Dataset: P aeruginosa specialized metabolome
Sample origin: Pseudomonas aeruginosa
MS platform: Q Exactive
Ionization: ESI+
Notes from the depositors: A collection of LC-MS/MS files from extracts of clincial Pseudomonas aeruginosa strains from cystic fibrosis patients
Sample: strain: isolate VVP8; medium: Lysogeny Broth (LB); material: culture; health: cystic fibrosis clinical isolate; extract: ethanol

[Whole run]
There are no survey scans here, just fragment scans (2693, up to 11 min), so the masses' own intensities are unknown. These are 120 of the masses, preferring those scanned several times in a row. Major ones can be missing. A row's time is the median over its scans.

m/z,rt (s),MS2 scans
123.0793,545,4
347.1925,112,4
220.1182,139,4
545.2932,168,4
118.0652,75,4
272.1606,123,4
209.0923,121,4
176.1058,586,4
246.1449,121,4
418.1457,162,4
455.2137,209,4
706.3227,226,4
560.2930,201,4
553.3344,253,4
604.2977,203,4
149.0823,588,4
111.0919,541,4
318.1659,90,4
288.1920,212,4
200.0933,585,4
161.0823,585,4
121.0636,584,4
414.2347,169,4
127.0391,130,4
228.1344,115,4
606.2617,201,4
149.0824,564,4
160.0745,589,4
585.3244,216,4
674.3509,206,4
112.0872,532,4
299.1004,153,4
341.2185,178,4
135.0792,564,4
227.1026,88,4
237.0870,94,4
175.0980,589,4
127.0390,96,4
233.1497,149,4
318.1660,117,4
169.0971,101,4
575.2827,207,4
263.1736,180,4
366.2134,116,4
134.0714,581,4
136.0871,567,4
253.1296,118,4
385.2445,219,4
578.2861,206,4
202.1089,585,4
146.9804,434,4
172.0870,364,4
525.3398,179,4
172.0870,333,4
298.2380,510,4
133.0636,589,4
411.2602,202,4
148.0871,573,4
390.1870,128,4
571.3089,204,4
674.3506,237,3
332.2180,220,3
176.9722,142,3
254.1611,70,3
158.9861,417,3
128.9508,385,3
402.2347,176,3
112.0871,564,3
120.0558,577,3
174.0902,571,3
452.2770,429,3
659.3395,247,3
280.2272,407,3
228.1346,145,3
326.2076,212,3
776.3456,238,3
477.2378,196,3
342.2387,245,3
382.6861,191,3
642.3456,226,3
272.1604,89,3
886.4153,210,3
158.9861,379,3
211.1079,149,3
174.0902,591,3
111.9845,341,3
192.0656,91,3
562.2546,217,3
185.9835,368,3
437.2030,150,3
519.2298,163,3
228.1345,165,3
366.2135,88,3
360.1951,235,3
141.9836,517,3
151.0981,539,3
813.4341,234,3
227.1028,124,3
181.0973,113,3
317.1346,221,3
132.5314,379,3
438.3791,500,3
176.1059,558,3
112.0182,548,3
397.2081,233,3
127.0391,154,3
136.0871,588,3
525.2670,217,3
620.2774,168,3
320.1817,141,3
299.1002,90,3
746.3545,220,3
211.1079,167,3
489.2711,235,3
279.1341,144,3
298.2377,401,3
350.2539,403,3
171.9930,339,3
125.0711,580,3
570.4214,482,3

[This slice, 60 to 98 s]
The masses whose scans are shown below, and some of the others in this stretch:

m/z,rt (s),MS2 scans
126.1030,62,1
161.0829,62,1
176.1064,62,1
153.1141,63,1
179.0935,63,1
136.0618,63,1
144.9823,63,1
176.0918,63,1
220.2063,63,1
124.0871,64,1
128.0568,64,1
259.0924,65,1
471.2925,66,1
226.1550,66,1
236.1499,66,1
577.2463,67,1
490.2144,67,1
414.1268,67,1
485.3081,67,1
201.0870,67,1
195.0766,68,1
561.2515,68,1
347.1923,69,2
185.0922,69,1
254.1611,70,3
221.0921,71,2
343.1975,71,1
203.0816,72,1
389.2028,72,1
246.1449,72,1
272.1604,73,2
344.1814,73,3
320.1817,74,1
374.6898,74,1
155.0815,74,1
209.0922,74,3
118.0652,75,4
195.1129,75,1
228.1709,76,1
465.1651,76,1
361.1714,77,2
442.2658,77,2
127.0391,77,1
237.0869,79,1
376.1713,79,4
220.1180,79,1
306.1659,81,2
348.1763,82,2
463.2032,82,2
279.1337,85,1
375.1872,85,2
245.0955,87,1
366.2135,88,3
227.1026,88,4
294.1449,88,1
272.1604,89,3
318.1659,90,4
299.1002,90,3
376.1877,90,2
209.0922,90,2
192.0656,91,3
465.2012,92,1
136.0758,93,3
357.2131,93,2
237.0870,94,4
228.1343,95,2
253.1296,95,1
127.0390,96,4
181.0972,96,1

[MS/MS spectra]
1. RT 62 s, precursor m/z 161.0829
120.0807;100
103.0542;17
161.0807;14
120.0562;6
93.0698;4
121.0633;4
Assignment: Best ion formula, uncertain: C8H9N4+. This scan alone may not settle the call. Some main peaks are unassigned, so the spectrum may be mixed.

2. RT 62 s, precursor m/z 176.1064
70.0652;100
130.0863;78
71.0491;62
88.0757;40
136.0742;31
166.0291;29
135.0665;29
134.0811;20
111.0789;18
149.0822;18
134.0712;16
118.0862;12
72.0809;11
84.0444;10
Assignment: Best ion formula, uncertain: C11H14NO+.

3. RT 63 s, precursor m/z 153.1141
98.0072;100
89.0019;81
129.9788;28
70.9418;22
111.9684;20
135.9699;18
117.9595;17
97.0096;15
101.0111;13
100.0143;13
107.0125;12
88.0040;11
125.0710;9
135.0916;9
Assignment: Best ion formula, uncertain: C7H13N4+. This ion alone may not settle the call. Some main peaks are unassigned, so the spectrum may be mixed.

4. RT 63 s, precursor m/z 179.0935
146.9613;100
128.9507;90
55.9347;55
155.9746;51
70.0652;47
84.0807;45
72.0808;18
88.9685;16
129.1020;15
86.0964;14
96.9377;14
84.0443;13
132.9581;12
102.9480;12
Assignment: Best ion formula, uncertain: C8H11N4O+. This ion alone may not settle the call. Some main peaks are unassigned, so the spectrum may be mixed.

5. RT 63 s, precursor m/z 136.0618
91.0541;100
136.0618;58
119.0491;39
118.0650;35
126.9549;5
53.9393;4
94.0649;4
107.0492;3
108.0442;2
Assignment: Ion formula C5H6N5+; adduct and structure open. Some main peaks are unassigned, so the spectrum may be mixed.

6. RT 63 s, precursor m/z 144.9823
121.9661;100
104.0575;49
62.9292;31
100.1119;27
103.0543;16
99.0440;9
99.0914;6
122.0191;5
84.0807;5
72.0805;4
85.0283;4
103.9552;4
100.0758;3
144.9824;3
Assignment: Reads as inorganic or metal-containing ion. This scan alone may not settle the call.

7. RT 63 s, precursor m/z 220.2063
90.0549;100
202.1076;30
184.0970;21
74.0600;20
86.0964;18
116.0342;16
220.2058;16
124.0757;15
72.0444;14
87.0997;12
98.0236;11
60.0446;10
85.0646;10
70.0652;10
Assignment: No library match. No confident formula. Low-mass fragments fit 86.0964 C5H12N+, 70.0652 C4H8N+. Often a marker: 86.0964 (leucine or isoleucine immonium); isomers are possible.

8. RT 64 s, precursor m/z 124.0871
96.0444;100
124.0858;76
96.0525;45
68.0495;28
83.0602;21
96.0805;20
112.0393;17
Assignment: Likely formula C6H9N3 ([M+H]+, ion C6H10N3+).

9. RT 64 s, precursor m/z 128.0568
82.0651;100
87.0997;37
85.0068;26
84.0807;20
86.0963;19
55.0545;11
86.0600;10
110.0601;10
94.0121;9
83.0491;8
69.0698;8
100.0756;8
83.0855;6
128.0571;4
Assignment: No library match. No confident formula. Low-mass fragments fit 86.0600 C4H8NO+, 83.0491 C5H7O+, 82.0651 C5H8N+, 55.0545 C4H7+.

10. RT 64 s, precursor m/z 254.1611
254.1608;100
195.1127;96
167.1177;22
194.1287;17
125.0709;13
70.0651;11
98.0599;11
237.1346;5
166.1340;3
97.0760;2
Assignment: [M+H]+ of C11H19N5O2; a weak lead is Verpacamide A, NC(N)=NCCCC1NC(=O)C2CCCN2C1=O or something close to it. Likely class: Carboxylic acids and derivatives.
Annotated peaks: 70.0651 C4H8N+; 98.0599 C5H8NO+; 125.0709 C6H9N2O+; 167.1177 C9H15N2O+ (loss of C2H5N3O); 194.1287 C10H16N3O+ (loss of CH4N2O); 195.1127 C10H15N2O2+ (loss of CH5N3); 237.1346 C11H17N4O2+ (loss of NH3); 254.1608 C11H20N5O2+ (precursor)

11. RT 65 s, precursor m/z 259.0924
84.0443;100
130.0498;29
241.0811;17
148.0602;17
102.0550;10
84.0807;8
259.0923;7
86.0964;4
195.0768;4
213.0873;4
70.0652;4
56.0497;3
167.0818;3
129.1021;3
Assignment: [M+H-H2O]+ of C10H16N2O7; a weak lead is Glu-glu, NC(CCC(=O)O)C(=O)NC(CCC(=O)O)C(=O)O or something close to it. Likely class: Carboxylic acids and derivatives.
Annotated peaks: 70.0652 C4H8N+; 84.0443 C4H6NO+; 84.0807 C5H10N+; 86.0964 C5H12N+; 102.0550 C4H8NO2+; 130.0498 C5H8NO3+; 148.0602 C5H10NO4+; 195.0768 C9H11N2O3+ (loss of CH2O2 + H2O); 213.0873 C9H13N2O4+ (loss of CH2O2); 241.0811 C10H13N2O5+ (loss of H2O); 259.0923 C10H15N2O6+ (precursor)

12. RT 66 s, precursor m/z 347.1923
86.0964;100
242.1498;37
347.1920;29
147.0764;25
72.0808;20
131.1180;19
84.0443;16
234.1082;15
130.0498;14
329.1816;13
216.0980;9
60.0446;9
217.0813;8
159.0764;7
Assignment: [M+H]+ of C14H26N4O6; a weak lead is Ile-Gln-Ser, CCC(C)C(N)C(=O)NC(CCC(N)=O)C(=O)NC(CO)C(=O)O or something close to it. Likely class: Polypeptides.
Annotated peaks: 60.0446 C2H6NO+; 72.0808 C4H10N+; 84.0443 C4H6NO+; 86.0964 C5H12N+; 130.0498 C5H8NO3+; 131.1180 C6H15N2O+; 147.0764 C5H11N2O3+; 159.0764 C6H11N2O3+; 216.0980 C8H14N3O4+; 217.0813 C8H13N2O5+; 234.1082 C8H16N3O5+; 242.1498 C11H20N3O3+; 329.1816 C14H25N4O5+ (loss of H2O); 347.1920 C14H27N4O6+ (precursor)
Ranked candidates for C14H26N4O6 [M+H]+: Ile-Gln-Ser, CCC(C)C(N)C(=O)NC(CCC(N)=O)C(=O)NC(CO)C(=O)O 0.20; Leu-Gln-Ser, CC(C)CC(N)C(=O)NC(CCC(N)=O)C(=O)NC(CO)C(=O)O 0.12; not listed 0.68

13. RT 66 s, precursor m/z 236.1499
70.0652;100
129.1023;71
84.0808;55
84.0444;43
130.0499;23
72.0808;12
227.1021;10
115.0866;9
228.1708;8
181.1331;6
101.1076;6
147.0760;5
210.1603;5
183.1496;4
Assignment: Best ion formula, uncertain: C11H18N5O+. This ion alone may not settle the call.
Annotated peaks: 70.0652 C4H8N+; 72.0808 C4H10N+; 84.0444 C4H6NO+; 84.0808 C5H10N+; 101.1076 C5H13N2+; 115.0866 C5H11N2O+; 129.1023 C6H13N2O+; 181.1331 C10H17N2O+ (loss of CHN3)

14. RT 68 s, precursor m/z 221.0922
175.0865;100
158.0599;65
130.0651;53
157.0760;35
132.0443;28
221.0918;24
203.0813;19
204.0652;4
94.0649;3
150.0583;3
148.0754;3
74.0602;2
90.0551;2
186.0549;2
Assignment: [M+H]+ of C11H12N2O3; best candidate, uncertain: Oxindolylalanine, NC(CC1C(=O)Nc2ccccc21)C(=O)O. Likely class: Indoles and derivatives.
Annotated peaks: 130.0651 C9H8N+ (loss of C2H5NO3); 132.0443 C8H6NO+ (loss of C3H7NO2); 157.0760 C10H9N2+ (loss of CH2O2 + H2O); 158.0599 C10H8NO+ (loss of CH5NO2); 175.0865 C10H11N2O+ (loss of CH2O2); 203.0813 C11H11N2O2+ (loss of H2O); 204.0652 C11H10NO3+ (loss of NH3); 221.0918 C11H13N2O3+ (precursor)
Ranked candidates for C11H12N2O3 [M+H]+: Oxindolylalanine, NC(CC1C(=O)Nc2ccccc21)C(=O)O 0.64; O=C(O)C1CC2c3ccccc3NOC2N1 0.04; 2-(3-amino-2-oxo-3,4-dihydro-1H-quinolin-4-yl)acetic acid, NC1C(=O)Nc2ccccc2C1CC(=O)O 0.04; O=C(O)C1CC2(O)c3ccccc3NC2N1 0.03; not listed 0.25

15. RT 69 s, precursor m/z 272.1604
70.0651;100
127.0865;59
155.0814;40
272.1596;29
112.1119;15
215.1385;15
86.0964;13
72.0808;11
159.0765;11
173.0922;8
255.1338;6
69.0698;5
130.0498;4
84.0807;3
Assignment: [M+H]+ of C12H21N3O4; a weak lead is Gly-Pro-Val, CC(C)C(NC(=O)C1CCCN1C(=O)CN)C(=O)O or something close to it. Likely class: Polypeptides.
Annotated peaks: 69.0698 C5H9+; 70.0651 C4H8N+; 72.0808 C4H10N+; 86.0964 C5H12N+; 112.1119 C7H14N+; 127.0865 C6H11N2O+; 155.0814 C7H11N2O2+; 159.0765 C6H11N2O3+; 173.0922 C7H13N2O3+ (loss of C5H9NO); 215.1385 C10H19N2O3+ (loss of C2H3NO); 255.1338 C12H19N2O4+ (loss of NH3); 272.1596 C12H22N3O4+ (precursor)

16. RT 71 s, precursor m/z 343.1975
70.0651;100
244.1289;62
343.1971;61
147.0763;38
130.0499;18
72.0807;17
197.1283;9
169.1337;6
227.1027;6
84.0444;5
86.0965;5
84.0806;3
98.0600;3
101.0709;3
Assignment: [M+H]+ of C15H26N4O5; probably Val-Pro-Gln, CC(C)C(N)C(=O)N1CCCC1C(=O)NC(CCC(N)=O)C(=O)O or a near isomer. Likely class: Carboxylic acids and derivatives.
Annotated peaks: 70.0651 C4H8N+; 72.0807 C4H10N+; 84.0444 C4H6NO+; 86.0965 C5H12N+; 130.0499 C5H8NO3+; 147.0763 C5H11N2O3+; 169.1337 C9H17N2O+; 197.1283 C10H17N2O2+; 227.1027 C10H15N2O4+; 244.1289 C10H18N3O4+ (loss of C5H9NO); 343.1971 C15H27N4O5+ (precursor)

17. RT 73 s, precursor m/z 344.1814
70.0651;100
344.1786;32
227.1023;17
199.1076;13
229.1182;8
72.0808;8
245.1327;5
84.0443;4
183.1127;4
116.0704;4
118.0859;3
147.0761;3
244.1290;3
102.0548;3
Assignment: [M+H]+ of C15H25N3O6; a weak lead is Pro-Glu-Val, CC(C)C(NC(=O)C(CCC(=O)O)NC(=O)C1CCCN1)C(=O)O or something close to it. Likely class: Carboxylic acids and derivatives.
Annotated peaks: 70.0651 C4H8N+; 72.0808 C4H10N+; 84.0443 C4H6NO+; 183.1127 C9H15N2O2+; 199.1076 C9H15N2O3+; 227.1023 C10H15N2O4+; 229.1182 C10H17N2O4+; 344.1786 C15H26N3O6+ (precursor)

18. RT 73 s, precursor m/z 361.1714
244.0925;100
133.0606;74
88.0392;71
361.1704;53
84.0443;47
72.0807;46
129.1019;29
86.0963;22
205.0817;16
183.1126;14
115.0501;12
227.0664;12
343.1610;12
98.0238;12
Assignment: [M+H]+ of C14H24N4O7; probably Asp-Gln-Val, CC(C)C(NC(=O)C(CCC(N)=O)NC(=O)C(N)CC(=O)O)C(=O)O or a near isomer.
Annotated peaks: 72.0807 C4H10N+; 84.0443 C4H6NO+; 86.0963 C5H12N+; 88.0392 C3H6NO2+; 98.0238 C4H4NO2+; 115.0501 C4H7N2O2+; 129.1019 C6H13N2O+; 133.0606 C4H9N2O3+; 183.1126 C9H15N2O2+; 205.0817 C7H13N2O5+; 227.0664 C9H11N2O5+; 244.0925 C9H14N3O5+; 343.1610 C14H23N4O6+ (loss of H2O); 361.1704 C14H25N4O7+ (precursor)

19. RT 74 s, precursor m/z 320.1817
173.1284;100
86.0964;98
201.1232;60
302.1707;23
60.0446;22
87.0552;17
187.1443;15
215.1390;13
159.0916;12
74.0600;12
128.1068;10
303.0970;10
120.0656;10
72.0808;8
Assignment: Likely formula C13H25N3O6 ([M+H]+, ion C13H26N3O6+). Likely class: Polypeptides.
Annotated peaks: 60.0446 C2H6NO+; 72.0808 C4H10N+; 74.0600 C3H8NO+; 86.0964 C5H12N+; 87.0552 C3H7N2O+; 120.0656 C4H10NO3+; 128.1068 C7H14NO+; 159.0916 C10H11N2+; 173.1284 C8H17N2O2+; 187.1443 C9H19N2O2+; 201.1232 C9H17N2O3+; 215.1390 C10H19N2O3+; 302.1707 C13H24N3O5+ (loss of H2O)

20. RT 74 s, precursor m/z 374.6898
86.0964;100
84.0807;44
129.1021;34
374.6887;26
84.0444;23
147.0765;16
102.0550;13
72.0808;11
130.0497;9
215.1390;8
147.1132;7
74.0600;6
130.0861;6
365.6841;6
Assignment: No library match. No confident formula. Low-mass fragments fit 147.1132 C6H15N2O2+, 147.0765 C5H11N2O3+, 130.0861 C6H12NO2+, 130.0497 C5H8NO3+, 129.1021 C6H13N2O+, 102.0550 C4H8NO2+, 86.0964 C5H12N+, 84.0807 C5H10N+, 84.0444 C4H6NO+, 74.0600 C3H8NO+, 72.0808 C4H10N+. Often a marker: 86.0964 (leucine or isoleucine immonium), 84.0807 (lysine or pipecolate immonium), 84.0444 (glutamate or glutamine fragment); isomers are possible.

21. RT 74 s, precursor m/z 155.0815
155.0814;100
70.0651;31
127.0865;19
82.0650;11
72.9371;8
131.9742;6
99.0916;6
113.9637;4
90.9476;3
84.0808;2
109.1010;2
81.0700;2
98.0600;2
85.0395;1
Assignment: [M+H]+ of C7H10N2O2; probably Cyclo-prolylglycine, O=C1NCC(=O)N2CCCC12 or a near isomer.
Annotated peaks: 70.0651 C4H8N+ (loss of C3H3NO2); 81.0700 C6H9+ (loss of CH2N2O2); 82.0650 C5H8N+ (loss of C2H3NO2); 84.0808 C5H10N+ (loss of C2HNO2); 85.0395 C3H5N2O+ (loss of C4H6O); 98.0600 C5H8NO+ (loss of C2H3NO); 99.0916 C5H11N2+ (loss of C2O2); 127.0865 C6H11N2O+ (loss of CO); 155.0814 C7H11N2O2+ (precursor)

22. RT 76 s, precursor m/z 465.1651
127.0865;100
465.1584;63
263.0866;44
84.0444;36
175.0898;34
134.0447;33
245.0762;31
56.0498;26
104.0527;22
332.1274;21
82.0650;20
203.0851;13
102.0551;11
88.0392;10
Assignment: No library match. Formula candidates: C17H29N4O9S+ 0.42. Low-mass fragments fit 127.0865 C6H11N2O+, 102.0551 C4H8NO2+, 88.0392 C3H6NO2+, 84.0444 C4H6NO+, 82.0650 C5H8N+, 56.0498 C3H6N+. Often a marker: 84.0444 (glutamate or glutamine fragment); isomers are possible.

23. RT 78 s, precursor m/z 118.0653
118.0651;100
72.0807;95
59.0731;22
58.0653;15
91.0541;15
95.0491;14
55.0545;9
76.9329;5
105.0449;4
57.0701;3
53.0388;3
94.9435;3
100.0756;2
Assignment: Ion formula C8H8N+; adduct and structure open.

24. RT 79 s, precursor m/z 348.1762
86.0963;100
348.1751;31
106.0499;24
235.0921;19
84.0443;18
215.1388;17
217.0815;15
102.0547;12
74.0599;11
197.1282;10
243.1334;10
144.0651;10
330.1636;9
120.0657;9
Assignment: [M+H]+ of C14H25N3O7; a weak lead is Glu-Leu-Ser, CC(C)CC(NC(=O)C(N)CCC(=O)O)C(=O)NC(CO)C(=O)O or something close to it. Likely class: Polypeptides.
Annotated peaks: 74.0599 C3H8NO+; 84.0443 C4H6NO+; 86.0963 C5H12N+; 102.0547 C4H8NO2+; 106.0499 C3H8NO3+; 120.0657 C4H10NO3+; 144.0651 C6H10NO3+; 197.1282 C10H17N2O2+; 215.1388 C10H19N2O3+; 217.0815 C8H13N2O5+; 235.0921 C8H15N2O6+; 243.1334 C11H19N2O4+; 348.1751 C14H26N3O7+ (precursor)
Ranked candidates for C14H25N3O7 [M+H]+: Glu-Leu-Ser, CC(C)CC(NC(=O)C(N)CCC(=O)O)C(=O)NC(CO)C(=O)O 0.04; Leu-Glu-Ser, CC(C)CC(N)C(=O)NC(CCC(=O)O)C(=O)NC(CO)C(=O)O 0.04; Ile-Glu-Ser, CCC(C)C(N)C(=O)NC(CCC(=O)O)C(=O)NC(CO)C(=O)O 0.04; not listed 0.88

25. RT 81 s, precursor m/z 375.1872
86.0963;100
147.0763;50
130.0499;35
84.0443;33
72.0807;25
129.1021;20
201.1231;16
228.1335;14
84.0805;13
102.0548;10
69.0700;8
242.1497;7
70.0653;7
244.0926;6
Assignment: [M+H]+ of C15H26N4O7; a weak lead is Leu-Asp-Gln, CC(C)CC(N)C(=O)NC(CC(=O)O)C(=O)NC(CCC(N)=O)C(=O)O or something close to it.
Annotated peaks: 69.0700 C5H9+; 70.0653 C4H8N+; 72.0807 C4H10N+; 84.0443 C4H6NO+; 84.0805 C5H10N+; 86.0963 C5H12N+; 102.0548 C4H8NO2+; 129.1021 C6H13N2O+; 130.0499 C5H8NO3+; 147.0763 C5H11N2O3+; 201.1231 C9H17N2O3+; 228.1335 C10H18N3O3+; 242.1497 C11H20N3O3+; 244.0926 C9H14N3O5+

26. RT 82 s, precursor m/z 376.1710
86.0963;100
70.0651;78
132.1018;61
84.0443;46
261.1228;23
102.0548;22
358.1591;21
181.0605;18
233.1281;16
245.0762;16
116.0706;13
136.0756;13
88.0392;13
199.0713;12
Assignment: [M+H]+ of C15H25N3O8; a weak lead is Glu-Asp-Ile, CCC(C)C(NC(=O)C(CC(=O)O)NC(=O)C(N)CCC(=O)O)C(=O)O or something close to it. Likely class: Polypeptides.
Annotated peaks: 70.0651 C4H8N+; 84.0443 C4H6NO+; 86.0963 C5H12N+; 88.0392 C3H6NO2+; 102.0548 C4H8NO2+; 116.0706 C5H10NO2+; 132.1018 C6H14NO2+; 136.0756 C8H10NO+; 181.0605 C8H9N2O3+; 199.0713 C8H11N2O4+; 233.1281 C13H17N2O2+; 245.0762 C9H13N2O6+; 261.1228 C14H17N2O3+
Ranked candidates for C15H25N3O8 [M+H]+: Glu-Asp-Ile, CCC(C)C(NC(=O)C(CC(=O)O)NC(=O)C(N)CCC(=O)O)C(=O)O 0.26; Glu-Asp-Leu, CC(C)CC(NC(=O)C(CC(=O)O)NC(=O)C(N)CCC(=O)O)C(=O)O 0.05; not listed 0.69

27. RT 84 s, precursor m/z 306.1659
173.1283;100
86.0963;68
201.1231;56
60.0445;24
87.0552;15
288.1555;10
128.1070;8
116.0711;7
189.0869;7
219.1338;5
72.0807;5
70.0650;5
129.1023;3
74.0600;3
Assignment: Likely formula C12H23N3O6 ([M+H]+, ion C12H24N3O6+). Likely class: Polypeptides.
Annotated peaks: 60.0445 C2H6NO+; 70.0650 C4H8N+; 72.0807 C4H10N+; 86.0963 C5H12N+; 87.0552 C3H7N2O+; 116.0711 C5H10NO2+; 128.1070 C7H14NO+; 173.1283 C8H17N2O2+; 189.0869 C7H13N2O4+; 201.1231 C9H17N2O3+; 219.1338 C9H19N2O4+ (loss of C3H5NO2); 288.1555 C12H22N3O5+ (loss of H2O)
Ranked candidates for C12H23N3O6 [M+H]+: Ser-Leu-Ser, CC(C)CC(NC(=O)C(N)CO)C(=O)NC(CO)C(=O)O 0.16; Ser-Ile-Ser, CCC(C)C(NC(=O)C(N)CO)C(=O)NC(CO)C(=O)O 0.04; not listed 0.80

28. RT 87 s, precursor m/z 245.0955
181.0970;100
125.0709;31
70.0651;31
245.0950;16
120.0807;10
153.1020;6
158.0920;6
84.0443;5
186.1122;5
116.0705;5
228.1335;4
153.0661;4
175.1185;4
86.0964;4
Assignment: [M+H]+ of C10H16N2O3S; a weak lead is Cyclo(L-Pro-OMet), C[S+]([O-])CCC1NC(=O)C2CCCN2C1=O or something close to it. Likely class: Carboxylic acids and derivatives.
Annotated peaks: 70.0651 C4H8N+; 84.0443 C4H6NO+; 116.0705 C5H10NO2+; 120.0807 C8H10N+; 125.0709 C6H9N2O+; 153.0661 C7H9N2O2+ (loss of C3H8OS); 153.1020 C8H13N2O+ (loss of C2H4O2S); 181.0970 C9H13N2O2+ (loss of CH4OS); 186.1122 C9H16NO3+ (loss of CHNS); 245.0950 C10H17N2O3S+ (precursor)

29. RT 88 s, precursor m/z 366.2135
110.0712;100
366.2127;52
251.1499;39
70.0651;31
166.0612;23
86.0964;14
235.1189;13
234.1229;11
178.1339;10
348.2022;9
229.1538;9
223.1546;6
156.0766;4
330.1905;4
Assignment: [M+H]+ of C17H27N5O4; a weak lead is CC(C)CC(N)C(=O)NC(Cc1cnc[nH]1)C(=O)N1CCCC1C(=O)O or something close to it.
Annotated peaks: 70.0651 C4H8N+; 86.0964 C5H12N+; 110.0712 C5H8N3+; 166.0612 C7H8N3O2+; 178.1339 C10H16N3+; 223.1546 C11H19N4O+; 229.1538 C11H21N2O3+; 234.1229 C12H16N3O2+; 235.1189 C11H15N4O2+; 251.1499 C12H19N4O2+; 348.2022 C17H26N5O3+ (loss of H2O); 366.2127 C17H28N5O4+ (precursor)
Ranked candidates for C17H27N5O4 [M+H]+: CC(C)CC(N)C(=O)NC(Cc1cnc[nH]1)C(=O)N1CCCC1C(=O)O 0.39; CCC(C)C(N)C(=O)NC(Cc1cnc[nH]1)C(=O)N1CCCC1C(=O)O 0.17; not listed 0.44

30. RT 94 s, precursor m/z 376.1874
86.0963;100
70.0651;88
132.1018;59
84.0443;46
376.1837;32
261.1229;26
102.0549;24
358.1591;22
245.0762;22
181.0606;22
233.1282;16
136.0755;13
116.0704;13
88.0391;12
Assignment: [M+H]+ of C19H25N3O5; a weak lead is Pro-Tyr-Pro, O=C(NC(Cc1ccc(O)cc1)C(=O)N1CCCC1C(=O)O)C1CCCN1 or something close to it.
Annotated peaks: 70.0651 C4H8N+; 84.0443 C4H6NO+; 86.0963 C5H12N+; 88.0391 C3H6NO2+; 102.0549 C4H8NO2+; 116.0704 C5H10NO2+; 132.1018 C6H14NO2+; 136.0755 C8H10NO+; 181.0606 C8H9N2O3+; 233.1282 C13H17N2O2+; 261.1229 C14H17N2O3+; 376.1837 C19H26N3O5+ (precursor)
Ranked candidates for C19H25N3O5 [M+H]+: Pro-Tyr-Pro, O=C(NC(Cc1ccc(O)cc1)C(=O)N1CCCC1C(=O)O)C1CCCN1 0.13; not listed 0.87

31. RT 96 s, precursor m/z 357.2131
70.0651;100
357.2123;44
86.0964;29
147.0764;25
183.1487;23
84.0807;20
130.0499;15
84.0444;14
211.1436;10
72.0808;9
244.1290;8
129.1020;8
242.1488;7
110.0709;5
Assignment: Likely formula C16H28N4O5 ([M+H]+, ion C16H29N4O5+).
Annotated peaks: 70.0651 C4H8N+; 72.0808 C4H10N+; 84.0444 C4H6NO+; 84.0807 C5H10N+; 86.0964 C5H12N+; 110.0709 C5H8N3+; 129.1020 C6H13N2O+; 130.0499 C5H8NO3+; 147.0764 C5H11N2O3+; 183.1487 C10H19N2O+; 211.1436 C11H19N2O2+; 242.1488 C11H20N3O3+; 244.1290 C10H18N3O4+; 357.2123 C16H29N4O5+ (precursor)
Ranked candidates for C16H28N4O5 [M+H]+: Leu-Pro-Gln, CC(C)CC(N)C(=O)N1CCCC1C(=O)NC(CCC(N)=O)C(=O)O 0.24; Ile-Pro-Gln, CCC(C)C(N)C(=O)N1CCCC1C(=O)NC(CCC(N)=O)C(=O)O 0.15; not listed 0.61

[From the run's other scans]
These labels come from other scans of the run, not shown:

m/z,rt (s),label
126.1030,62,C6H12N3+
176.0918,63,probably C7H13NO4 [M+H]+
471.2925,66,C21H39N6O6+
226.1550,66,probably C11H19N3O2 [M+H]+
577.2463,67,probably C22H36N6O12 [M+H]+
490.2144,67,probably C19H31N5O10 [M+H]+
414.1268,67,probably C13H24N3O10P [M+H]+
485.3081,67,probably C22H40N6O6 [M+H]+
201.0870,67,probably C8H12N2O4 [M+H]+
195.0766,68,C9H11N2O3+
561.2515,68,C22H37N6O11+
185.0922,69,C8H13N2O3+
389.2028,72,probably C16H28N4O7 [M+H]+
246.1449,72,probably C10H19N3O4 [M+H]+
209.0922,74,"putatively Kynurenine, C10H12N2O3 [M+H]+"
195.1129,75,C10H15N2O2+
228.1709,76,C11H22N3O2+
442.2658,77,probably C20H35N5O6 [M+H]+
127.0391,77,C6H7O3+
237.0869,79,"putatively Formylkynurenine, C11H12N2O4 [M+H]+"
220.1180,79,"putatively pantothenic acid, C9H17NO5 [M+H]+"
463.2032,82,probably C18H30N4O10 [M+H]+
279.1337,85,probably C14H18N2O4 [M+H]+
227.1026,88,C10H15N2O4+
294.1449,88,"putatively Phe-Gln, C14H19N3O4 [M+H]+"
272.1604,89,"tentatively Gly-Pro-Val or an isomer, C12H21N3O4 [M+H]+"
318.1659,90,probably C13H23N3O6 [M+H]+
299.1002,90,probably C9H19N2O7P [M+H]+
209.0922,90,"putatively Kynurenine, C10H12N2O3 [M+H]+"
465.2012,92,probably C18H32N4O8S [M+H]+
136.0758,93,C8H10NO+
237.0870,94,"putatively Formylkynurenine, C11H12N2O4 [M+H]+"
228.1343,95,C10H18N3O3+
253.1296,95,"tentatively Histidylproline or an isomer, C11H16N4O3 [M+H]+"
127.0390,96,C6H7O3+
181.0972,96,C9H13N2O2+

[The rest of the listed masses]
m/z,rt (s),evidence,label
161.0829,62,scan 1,tentatively C8H9N4+ (the spectrum may be mixed)
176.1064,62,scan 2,tentatively C11H14NO+
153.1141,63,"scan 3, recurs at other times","tentatively C7H13N4+ (the spectrum may be mixed) (perhaps background, or a peak's tail)"
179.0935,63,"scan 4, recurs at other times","tentatively C8H11N4O+ (the spectrum may be mixed) (perhaps background, or a peak's tail)"
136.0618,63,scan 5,probably C5H6N5+ (the spectrum may be mixed)
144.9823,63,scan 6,probably an inorganic or metal-containing ion
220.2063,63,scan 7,unassigned
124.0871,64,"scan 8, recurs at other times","probably C6H9N3 [M+H]+ (perhaps background, or a peak's tail)"
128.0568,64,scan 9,unassigned
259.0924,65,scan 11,"tentatively Glu-glu or an isomer, C10H16N2O7 [M+H-H2O]+"
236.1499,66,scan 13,tentatively C11H18N5O+
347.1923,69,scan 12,"tentatively Ile-Gln-Ser or an isomer, C14H26N4O6 [M+H]+"
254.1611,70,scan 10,"tentatively Verpacamide A or an isomer, C11H19N5O2 [M+H]+"
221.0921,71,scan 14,"tentatively Oxindolylalanine, C11H12N2O3 [M+H]+"
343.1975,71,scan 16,"likely Val-Pro-Gln or an isomer, C15H26N4O5 [M+H]+"
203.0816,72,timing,probably [M+H-H2O]+ of the molecule that gives 221.0921 (tentatively Oxindolylalanine)
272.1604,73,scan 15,"tentatively Gly-Pro-Val or an isomer, C12H21N3O4 [M+H]+"
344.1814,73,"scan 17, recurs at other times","tentatively Pro-Glu-Val or an isomer, C15H25N3O6 [M+H]+ (perhaps background, or a peak's tail)"
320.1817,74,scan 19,probably C13H25N3O6 [M+H]+
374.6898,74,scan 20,unassigned
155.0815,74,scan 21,"likely Cyclo-prolylglycine or an isomer, C7H10N2O2 [M+H]+"
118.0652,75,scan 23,probably C8H8N+
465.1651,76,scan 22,unassigned
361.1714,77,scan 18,"likely Asp-Gln-Val or an isomer, C14H24N4O7 [M+H]+"
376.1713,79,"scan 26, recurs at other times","tentatively Glu-Asp-Ile or an isomer, C15H25N3O8 [M+H]+ (perhaps background, or a peak's tail)"
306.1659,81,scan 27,probably C12H23N3O6 [M+H]+
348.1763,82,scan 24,"tentatively Glu-Leu-Ser or an isomer, C14H25N3O7 [M+H]+"
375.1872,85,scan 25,"tentatively Leu-Asp-Gln or an isomer, C15H26N4O7 [M+H]+"
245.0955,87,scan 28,"tentatively Cyclo(L-Pro-OMet) or an isomer, C10H16N2O3S [M+H]+"
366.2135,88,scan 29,"tentatively CC(C)CC(N)C(=O)NC(Cc1cnc[nH]1)C(=O)N1CCCC1C(=O)O or an isomer, C17H27N5O4 [M+H]+"
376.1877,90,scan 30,"tentatively Pro-Tyr-Pro or an isomer, C19H25N3O5 [M+H]+"
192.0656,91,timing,probably [M+H-NH3]+ of the molecule that gives 209.0922 (putatively Kynurenine)
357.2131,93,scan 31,probably C16H28N4O5 [M+H]+

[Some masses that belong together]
- At 71 s, 2 masses probably come from one molecule, tentatively Oxindolylalanine (C11H12N2O3): 221.0921 [M+H]+ and 203.0816 [M+H-H2O]+.
- At 90 s, 2 masses probably come from one molecule, putatively Kynurenine (C10H12N2O3): 209.0922 [M+H]+ and 192.0656 [M+H-NH3]+.